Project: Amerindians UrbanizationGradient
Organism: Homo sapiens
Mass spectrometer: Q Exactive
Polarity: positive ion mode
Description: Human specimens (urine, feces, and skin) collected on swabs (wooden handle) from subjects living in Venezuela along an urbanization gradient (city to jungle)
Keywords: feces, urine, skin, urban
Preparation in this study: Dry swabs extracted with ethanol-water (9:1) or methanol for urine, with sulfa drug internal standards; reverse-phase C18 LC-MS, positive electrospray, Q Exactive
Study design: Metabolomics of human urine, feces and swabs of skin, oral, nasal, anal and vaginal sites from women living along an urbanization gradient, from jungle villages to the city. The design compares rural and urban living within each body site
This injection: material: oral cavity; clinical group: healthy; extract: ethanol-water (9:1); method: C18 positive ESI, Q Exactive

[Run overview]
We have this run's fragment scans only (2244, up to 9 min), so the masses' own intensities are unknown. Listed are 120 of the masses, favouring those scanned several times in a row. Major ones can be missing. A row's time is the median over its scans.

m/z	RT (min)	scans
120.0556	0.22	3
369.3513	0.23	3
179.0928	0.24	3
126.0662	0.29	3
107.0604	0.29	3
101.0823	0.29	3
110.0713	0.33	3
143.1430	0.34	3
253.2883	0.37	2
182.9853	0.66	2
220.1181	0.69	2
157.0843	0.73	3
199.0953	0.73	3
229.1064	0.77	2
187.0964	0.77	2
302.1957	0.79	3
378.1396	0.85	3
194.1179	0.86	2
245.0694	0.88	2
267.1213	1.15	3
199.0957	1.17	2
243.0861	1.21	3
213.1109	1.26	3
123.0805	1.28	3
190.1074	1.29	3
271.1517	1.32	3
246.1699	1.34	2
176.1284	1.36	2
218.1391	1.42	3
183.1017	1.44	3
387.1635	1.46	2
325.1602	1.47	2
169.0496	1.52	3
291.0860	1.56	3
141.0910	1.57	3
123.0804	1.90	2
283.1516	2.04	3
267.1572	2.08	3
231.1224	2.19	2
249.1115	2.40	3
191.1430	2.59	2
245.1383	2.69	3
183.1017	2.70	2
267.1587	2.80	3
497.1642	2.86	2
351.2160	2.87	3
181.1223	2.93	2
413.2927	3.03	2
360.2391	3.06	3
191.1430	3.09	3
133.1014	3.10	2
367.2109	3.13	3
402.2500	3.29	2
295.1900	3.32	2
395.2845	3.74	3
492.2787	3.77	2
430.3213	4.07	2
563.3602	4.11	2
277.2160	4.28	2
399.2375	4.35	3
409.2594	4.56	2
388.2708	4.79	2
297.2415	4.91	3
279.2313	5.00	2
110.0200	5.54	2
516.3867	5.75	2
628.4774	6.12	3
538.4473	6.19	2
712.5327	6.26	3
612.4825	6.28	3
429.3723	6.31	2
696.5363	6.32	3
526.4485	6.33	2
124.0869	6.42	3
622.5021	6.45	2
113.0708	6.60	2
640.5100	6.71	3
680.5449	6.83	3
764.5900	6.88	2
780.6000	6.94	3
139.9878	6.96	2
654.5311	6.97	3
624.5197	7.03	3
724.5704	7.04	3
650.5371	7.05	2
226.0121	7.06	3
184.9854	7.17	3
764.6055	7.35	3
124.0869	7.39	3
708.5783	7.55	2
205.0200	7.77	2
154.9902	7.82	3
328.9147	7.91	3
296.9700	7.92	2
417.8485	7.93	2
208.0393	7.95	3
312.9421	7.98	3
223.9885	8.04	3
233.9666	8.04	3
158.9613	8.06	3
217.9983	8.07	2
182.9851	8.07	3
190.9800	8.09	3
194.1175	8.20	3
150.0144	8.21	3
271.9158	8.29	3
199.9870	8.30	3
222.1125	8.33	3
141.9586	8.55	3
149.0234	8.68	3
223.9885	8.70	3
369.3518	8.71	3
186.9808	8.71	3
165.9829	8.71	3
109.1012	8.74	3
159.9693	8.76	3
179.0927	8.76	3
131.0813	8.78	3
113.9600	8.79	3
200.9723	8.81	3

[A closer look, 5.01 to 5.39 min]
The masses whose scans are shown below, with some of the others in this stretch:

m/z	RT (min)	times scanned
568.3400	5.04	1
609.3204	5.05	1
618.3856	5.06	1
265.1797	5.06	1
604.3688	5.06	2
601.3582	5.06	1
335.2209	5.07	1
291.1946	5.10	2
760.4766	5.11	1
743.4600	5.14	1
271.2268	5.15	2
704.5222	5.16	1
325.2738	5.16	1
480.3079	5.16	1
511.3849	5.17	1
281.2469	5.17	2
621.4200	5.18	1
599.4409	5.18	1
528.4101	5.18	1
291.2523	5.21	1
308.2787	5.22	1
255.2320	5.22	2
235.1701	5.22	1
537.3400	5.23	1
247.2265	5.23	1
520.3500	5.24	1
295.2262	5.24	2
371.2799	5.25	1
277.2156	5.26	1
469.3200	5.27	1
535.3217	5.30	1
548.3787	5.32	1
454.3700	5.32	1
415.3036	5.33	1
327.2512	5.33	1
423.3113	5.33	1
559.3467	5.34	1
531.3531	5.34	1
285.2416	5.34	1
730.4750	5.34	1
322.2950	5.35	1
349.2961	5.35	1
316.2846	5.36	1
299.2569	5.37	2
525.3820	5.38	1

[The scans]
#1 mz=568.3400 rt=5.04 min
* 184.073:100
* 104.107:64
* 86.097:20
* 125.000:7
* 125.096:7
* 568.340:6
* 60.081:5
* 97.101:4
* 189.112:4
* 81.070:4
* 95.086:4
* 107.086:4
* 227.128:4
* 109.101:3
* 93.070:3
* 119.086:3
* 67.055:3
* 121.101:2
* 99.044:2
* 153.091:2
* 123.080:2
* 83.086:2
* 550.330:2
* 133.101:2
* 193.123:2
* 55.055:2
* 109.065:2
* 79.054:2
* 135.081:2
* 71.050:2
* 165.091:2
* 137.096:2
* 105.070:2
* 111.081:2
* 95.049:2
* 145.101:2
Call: Peaks explained: 184.073 C5H15NO4P+, 104.107 C5H14NO+, 86.097 C5H12N+. Level 3: LPC 22:6 | C30H50NO7P | [M+H]+.

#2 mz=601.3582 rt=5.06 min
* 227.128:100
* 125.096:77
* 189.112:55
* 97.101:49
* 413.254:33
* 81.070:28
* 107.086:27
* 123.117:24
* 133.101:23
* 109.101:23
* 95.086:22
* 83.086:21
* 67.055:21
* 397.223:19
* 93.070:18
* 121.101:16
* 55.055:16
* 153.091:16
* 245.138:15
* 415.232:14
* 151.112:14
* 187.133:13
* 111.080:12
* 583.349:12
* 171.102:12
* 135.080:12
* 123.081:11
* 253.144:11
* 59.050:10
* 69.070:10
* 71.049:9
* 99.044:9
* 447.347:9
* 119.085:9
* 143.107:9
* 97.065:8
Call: Ion formula C31H53O11+; adduct and structure open. This ion alone may not settle the call. Confidence 0.96.

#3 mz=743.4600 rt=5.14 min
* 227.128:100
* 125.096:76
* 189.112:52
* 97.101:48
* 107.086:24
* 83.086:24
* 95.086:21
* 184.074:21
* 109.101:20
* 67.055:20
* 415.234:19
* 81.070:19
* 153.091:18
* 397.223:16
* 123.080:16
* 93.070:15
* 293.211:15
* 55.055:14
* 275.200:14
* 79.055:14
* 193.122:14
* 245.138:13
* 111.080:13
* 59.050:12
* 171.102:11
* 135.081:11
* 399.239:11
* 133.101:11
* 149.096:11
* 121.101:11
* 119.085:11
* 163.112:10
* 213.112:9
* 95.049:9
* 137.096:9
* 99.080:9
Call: Tentative composition C39H67O13+. This ion alone may not settle the call. Confidence 0.58.

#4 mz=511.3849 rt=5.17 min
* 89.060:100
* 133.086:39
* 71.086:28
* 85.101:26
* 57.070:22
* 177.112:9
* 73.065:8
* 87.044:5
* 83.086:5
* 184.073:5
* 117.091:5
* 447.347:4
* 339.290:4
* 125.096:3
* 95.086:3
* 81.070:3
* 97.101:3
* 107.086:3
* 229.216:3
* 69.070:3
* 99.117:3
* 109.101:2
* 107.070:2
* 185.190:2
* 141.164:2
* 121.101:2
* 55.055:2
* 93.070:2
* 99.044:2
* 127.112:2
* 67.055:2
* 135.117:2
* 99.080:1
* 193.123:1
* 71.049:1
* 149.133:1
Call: Fragment formulas: 89.060 C4H9O2+, 71.086 C5H11+. C26H55O9+; most likely C26H54O9 as [M+H]+. No structure assigned. Confidence 0.93. Class: Organooxygen compounds.
Structure candidates for C26H54O9 [M+H]+, most likely first: CCCCCCCCCCOCCOCCOCCOCCOCCOCCOCCOCCO, p=0.43; not listed, p=0.57

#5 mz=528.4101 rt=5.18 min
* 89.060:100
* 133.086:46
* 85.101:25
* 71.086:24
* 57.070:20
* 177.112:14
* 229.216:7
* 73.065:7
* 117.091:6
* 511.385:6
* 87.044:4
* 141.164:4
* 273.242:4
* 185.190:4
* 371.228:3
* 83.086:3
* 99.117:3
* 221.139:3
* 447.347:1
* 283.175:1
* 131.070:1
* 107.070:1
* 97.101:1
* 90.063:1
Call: Comes out with scan 4, and the two masses fit one molecule, C26H54O9, as [M+H]+ there and [M+NH4]+ here. Assigned ions: 229.216 C14H29O2+, 177.112 C8H17O4+, 89.060 C4H9O2+, 85.101 C6H13+, 71.086 C5H11+, 57.070 C4H9+. [M+NH4]+ of C26H54O9; probably CCCCCCCCCCOCCOCCOCCOCCOCCOCCOCCOCCO or a near isomer. Confidence 0.71. Class: Organooxygen compounds.

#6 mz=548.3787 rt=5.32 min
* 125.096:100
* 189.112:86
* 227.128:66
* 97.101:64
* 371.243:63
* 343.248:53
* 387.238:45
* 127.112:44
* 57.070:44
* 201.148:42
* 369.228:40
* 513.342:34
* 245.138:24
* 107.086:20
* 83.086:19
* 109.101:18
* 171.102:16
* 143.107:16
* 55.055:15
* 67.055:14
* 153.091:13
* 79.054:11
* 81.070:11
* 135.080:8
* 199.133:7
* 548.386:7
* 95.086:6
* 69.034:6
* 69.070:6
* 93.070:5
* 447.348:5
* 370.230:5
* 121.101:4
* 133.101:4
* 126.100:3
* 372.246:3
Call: Neutral losses: H2O + NH3 to 513.342. Peaks explained: 227.128 C12H19O4+, 189.112 C9H17O4+. Tentative composition C28H54NO9+.

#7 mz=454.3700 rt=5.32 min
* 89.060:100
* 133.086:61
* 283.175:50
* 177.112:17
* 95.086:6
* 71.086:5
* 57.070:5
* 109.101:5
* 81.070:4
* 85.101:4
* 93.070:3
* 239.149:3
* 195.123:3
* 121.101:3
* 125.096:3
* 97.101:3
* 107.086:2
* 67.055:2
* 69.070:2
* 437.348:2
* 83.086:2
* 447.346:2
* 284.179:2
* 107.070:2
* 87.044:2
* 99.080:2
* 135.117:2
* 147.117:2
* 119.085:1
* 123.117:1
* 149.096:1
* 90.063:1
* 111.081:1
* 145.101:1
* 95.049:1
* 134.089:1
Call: Peaks explained: 283.175 C12H27O7+, 177.112 C8H17O4+, 89.060 C4H9O2+. [M+NH4]+ of C23H48O7; a weak lead is CCCCCCCCCCCOCCOCCOCCOCCOCCOCCO or something close to it. Confidence 0.64. Class: Organooxygen compounds.

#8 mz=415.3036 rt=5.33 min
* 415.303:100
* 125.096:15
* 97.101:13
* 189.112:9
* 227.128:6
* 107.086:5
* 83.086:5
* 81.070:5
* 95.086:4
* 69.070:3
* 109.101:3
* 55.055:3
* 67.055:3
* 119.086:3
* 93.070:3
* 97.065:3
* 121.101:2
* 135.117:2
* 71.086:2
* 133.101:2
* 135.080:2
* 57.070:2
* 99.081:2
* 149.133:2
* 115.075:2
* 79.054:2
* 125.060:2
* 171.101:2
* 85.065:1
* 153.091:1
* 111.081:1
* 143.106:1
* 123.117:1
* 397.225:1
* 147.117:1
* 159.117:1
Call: Best formula C23H42O6 as [M+H]+; not identified further.

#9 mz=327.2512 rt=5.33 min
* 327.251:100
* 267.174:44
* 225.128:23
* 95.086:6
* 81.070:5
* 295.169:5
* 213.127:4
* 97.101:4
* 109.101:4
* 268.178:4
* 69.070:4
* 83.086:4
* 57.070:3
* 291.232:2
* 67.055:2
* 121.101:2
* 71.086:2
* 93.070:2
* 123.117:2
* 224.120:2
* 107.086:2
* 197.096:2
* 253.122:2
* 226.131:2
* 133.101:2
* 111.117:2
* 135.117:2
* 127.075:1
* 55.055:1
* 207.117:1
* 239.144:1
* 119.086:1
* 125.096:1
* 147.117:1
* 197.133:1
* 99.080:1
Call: By mass alone: 109.101 C8H13+, 97.101 C7H13+, 95.086 C7H11+, 81.070 C6H9+, 69.070 C5H9+.

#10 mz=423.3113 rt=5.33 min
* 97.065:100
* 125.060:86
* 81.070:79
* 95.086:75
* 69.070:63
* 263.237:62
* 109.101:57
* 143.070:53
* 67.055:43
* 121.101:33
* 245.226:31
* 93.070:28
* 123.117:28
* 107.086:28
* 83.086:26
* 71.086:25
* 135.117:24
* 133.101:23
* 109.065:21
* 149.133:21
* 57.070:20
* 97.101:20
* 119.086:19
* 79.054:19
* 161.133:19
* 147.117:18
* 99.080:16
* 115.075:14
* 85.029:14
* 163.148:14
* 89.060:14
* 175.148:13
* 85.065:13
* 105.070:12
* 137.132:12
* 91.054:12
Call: Assigned ions: 125.060 C7H9O2+, 97.065 C6H9O+. C25H43O5+; most likely C25H42O5 as [M+H]+. No structure assigned. Confidence 0.80.

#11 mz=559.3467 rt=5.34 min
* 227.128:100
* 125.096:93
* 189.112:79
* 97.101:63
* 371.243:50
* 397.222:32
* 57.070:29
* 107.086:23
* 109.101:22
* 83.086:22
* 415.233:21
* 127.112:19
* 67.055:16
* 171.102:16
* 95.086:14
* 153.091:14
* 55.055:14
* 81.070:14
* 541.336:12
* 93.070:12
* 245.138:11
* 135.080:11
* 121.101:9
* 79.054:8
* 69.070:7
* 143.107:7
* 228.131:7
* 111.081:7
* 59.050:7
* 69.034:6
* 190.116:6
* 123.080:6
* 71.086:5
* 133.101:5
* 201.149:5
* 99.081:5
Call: Neutral losses: H2O to 541.336. Tentative composition C29H51O10+.

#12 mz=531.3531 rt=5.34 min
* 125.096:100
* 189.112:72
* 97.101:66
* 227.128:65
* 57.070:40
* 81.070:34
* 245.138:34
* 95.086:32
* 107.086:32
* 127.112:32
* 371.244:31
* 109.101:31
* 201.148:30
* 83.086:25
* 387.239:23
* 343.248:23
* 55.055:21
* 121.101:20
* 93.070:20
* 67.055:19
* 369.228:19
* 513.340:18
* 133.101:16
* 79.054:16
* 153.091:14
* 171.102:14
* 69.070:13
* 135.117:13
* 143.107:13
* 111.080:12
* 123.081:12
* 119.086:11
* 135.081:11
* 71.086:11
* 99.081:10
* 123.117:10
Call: Assigned ions: 227.128 C12H19O4+, 189.112 C9H17O4+, 97.101 C7H13+, 57.070 C4H9+. Tentative composition C28H51O9+.

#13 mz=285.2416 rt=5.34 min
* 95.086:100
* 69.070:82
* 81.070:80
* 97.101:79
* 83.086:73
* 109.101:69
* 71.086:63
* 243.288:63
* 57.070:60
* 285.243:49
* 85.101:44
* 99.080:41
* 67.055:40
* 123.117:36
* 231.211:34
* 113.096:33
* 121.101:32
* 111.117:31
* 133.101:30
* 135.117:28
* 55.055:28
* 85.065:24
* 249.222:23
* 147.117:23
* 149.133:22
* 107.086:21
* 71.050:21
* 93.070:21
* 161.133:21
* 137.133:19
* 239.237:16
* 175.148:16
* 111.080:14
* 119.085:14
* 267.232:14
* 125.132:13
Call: Neutral losses: H2O to 267.232, 2 H2O to 249.222, CH2O2 to 239.237, 3 H2O to 231.211. Fragments: 95.086 C7H11+, 69.070 C5H9+. Ion formula C17H33O3+; adduct and structure open. Confidence 1.00. Class: Fatty Acyls.

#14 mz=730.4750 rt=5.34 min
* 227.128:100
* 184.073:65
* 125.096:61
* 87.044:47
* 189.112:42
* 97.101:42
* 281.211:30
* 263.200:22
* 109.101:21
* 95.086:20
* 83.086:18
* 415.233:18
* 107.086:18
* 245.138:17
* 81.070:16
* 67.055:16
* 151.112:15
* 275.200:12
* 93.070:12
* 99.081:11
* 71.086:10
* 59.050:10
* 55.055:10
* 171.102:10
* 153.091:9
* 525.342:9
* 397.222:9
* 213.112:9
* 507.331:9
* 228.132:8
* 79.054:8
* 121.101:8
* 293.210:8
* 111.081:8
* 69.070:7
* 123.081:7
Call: By mass alone: 109.101 C8H13+, 97.101 C7H13+, 95.086 C7H11+, 87.044 C4H7O2+, 83.086 C6H11+.

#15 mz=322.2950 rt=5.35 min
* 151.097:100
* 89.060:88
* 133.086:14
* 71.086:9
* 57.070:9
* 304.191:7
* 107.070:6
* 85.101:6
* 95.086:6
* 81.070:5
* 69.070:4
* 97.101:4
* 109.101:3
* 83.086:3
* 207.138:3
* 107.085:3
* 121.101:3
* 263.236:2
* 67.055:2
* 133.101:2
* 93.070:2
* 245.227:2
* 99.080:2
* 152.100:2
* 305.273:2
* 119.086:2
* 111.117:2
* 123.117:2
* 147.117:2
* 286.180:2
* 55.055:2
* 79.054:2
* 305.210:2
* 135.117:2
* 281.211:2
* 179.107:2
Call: Assigned product ions: 151.097 C6H15O4+, 107.070 C4H11O3+, 95.086 C7H11+, 85.101 C6H13+, 71.086 C5H11+, 57.070 C4H9+. [M+NH4]+ of C17H36O4; a weak lead is 2-[2-(2-undecoxyethoxy)ethoxy]ethanol, CCCCCCCCCCCOCCOCCOCCO or something close to it. Confidence 0.70. Class: Organooxygen compounds.

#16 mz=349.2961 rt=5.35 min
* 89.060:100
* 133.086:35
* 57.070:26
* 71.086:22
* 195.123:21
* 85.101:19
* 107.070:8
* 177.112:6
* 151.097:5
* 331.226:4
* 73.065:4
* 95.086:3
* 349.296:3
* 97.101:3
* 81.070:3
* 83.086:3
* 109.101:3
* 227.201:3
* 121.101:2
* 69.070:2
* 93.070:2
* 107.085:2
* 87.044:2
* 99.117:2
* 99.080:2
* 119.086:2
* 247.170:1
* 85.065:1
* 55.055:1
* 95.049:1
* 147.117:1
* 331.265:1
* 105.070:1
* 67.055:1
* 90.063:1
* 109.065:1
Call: Peaks explained: 195.123 C8H19O5+, 85.101 C6H13+, 71.086 C5H11+, 57.070 C4H9+. [M+H]+ of C19H40O5; probably 2-[2-[2-(2-undecoxyethoxy)ethoxy]ethoxy]ethanol, CCCCCCCCCCCOCCOCCOCCOCCO or a near isomer. Confidence 0.71. Class: Organooxygen compounds.

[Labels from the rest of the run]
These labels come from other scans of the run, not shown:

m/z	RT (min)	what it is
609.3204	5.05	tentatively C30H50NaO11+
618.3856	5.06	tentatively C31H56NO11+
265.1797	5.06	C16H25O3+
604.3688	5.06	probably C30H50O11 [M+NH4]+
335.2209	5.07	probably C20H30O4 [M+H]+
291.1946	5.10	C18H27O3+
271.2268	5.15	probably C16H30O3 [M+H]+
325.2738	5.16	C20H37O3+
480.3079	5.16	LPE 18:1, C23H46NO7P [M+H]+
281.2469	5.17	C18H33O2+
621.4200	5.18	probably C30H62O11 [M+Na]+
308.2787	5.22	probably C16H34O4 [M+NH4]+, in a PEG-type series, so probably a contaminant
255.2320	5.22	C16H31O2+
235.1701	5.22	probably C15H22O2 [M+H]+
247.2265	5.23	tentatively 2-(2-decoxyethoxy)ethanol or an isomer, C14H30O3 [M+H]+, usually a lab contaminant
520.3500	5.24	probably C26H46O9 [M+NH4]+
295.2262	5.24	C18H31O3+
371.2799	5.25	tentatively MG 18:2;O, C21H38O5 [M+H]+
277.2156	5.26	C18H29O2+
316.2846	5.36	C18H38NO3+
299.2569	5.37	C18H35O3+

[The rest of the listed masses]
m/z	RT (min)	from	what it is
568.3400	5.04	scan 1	LPC 22:6, C30H50NO7P [M+H]+
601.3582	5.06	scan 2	probably C31H53O11+
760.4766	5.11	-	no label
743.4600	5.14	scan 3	tentatively C39H67O13+
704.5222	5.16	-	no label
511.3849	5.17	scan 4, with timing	probably [M+H]+ of the molecule that gives 528.4101 (likely CCCCCCCCCCOCCOCCOCCOCCOCCOCCOCCOCCO or an isomer), usually a lab contaminant
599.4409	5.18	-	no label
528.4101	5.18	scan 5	likely CCCCCCCCCCOCCOCCOCCOCCOCCOCCOCCOCCO or an isomer, C26H54O9 [M+NH4]+, usually a lab contaminant
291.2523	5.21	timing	probably [M+H]+ of the molecule that gives 308.2787 (C16H34O4), in a PEG-type series, so probably a contaminant
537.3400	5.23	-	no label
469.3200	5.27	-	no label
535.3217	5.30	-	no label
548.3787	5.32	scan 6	tentatively C28H54NO9+
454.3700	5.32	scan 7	tentatively CCCCCCCCCCCOCCOCCOCCOCCOCCOCCO or an isomer, C23H48O7 [M+NH4]+, usually a lab contaminant
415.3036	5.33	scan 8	probably C23H42O6 [M+H]+
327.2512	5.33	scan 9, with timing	probably [M+Na]+ of the molecule that gives 322.2950 (tentatively 2-[2-(2-undecoxyethoxy)ethoxy]ethanol or an isomer), usually a lab contaminant
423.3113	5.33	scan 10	probably C25H42O5 [M+H]+
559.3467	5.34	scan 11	tentatively C29H51O10+
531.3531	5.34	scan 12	tentatively C28H51O9+
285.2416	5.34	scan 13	C17H33O3+
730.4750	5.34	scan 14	no label
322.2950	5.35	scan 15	tentatively 2-[2-(2-undecoxyethoxy)ethoxy]ethanol or an isomer, C17H36O4 [M+NH4]+, usually a lab contaminant
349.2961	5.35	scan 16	likely 2-[2-[2-(2-undecoxyethoxy)ethoxy]ethoxy]ethanol or an isomer, C19H40O5 [M+H]+, usually a lab contaminant
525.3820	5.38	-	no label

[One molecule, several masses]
- At 5.18 min, 2 masses probably come from one molecule, likely CCCCCCCCCCOCCOCCOCCOCCOCCOCCOCCOCCO or an isomer (C26H54O9), usually a lab contaminant: 528.4101 [M+NH4]+ and 511.3849 [M+H]+.
- At 5.22 min, 2 masses probably come from one molecule, C16H34O4, in a PEG-type series, so probably a contaminant: 308.2787 [M+NH4]+ and 291.2523 [M+H]+.
- At 5.35 min, 2 masses probably come from one molecule, tentatively 2-[2-(2-undecoxyethoxy)ethoxy]ethanol or an isomer (C17H36O4), usually a lab contaminant: 322.2950 [M+NH4]+ and 327.2512 [M+Na]+.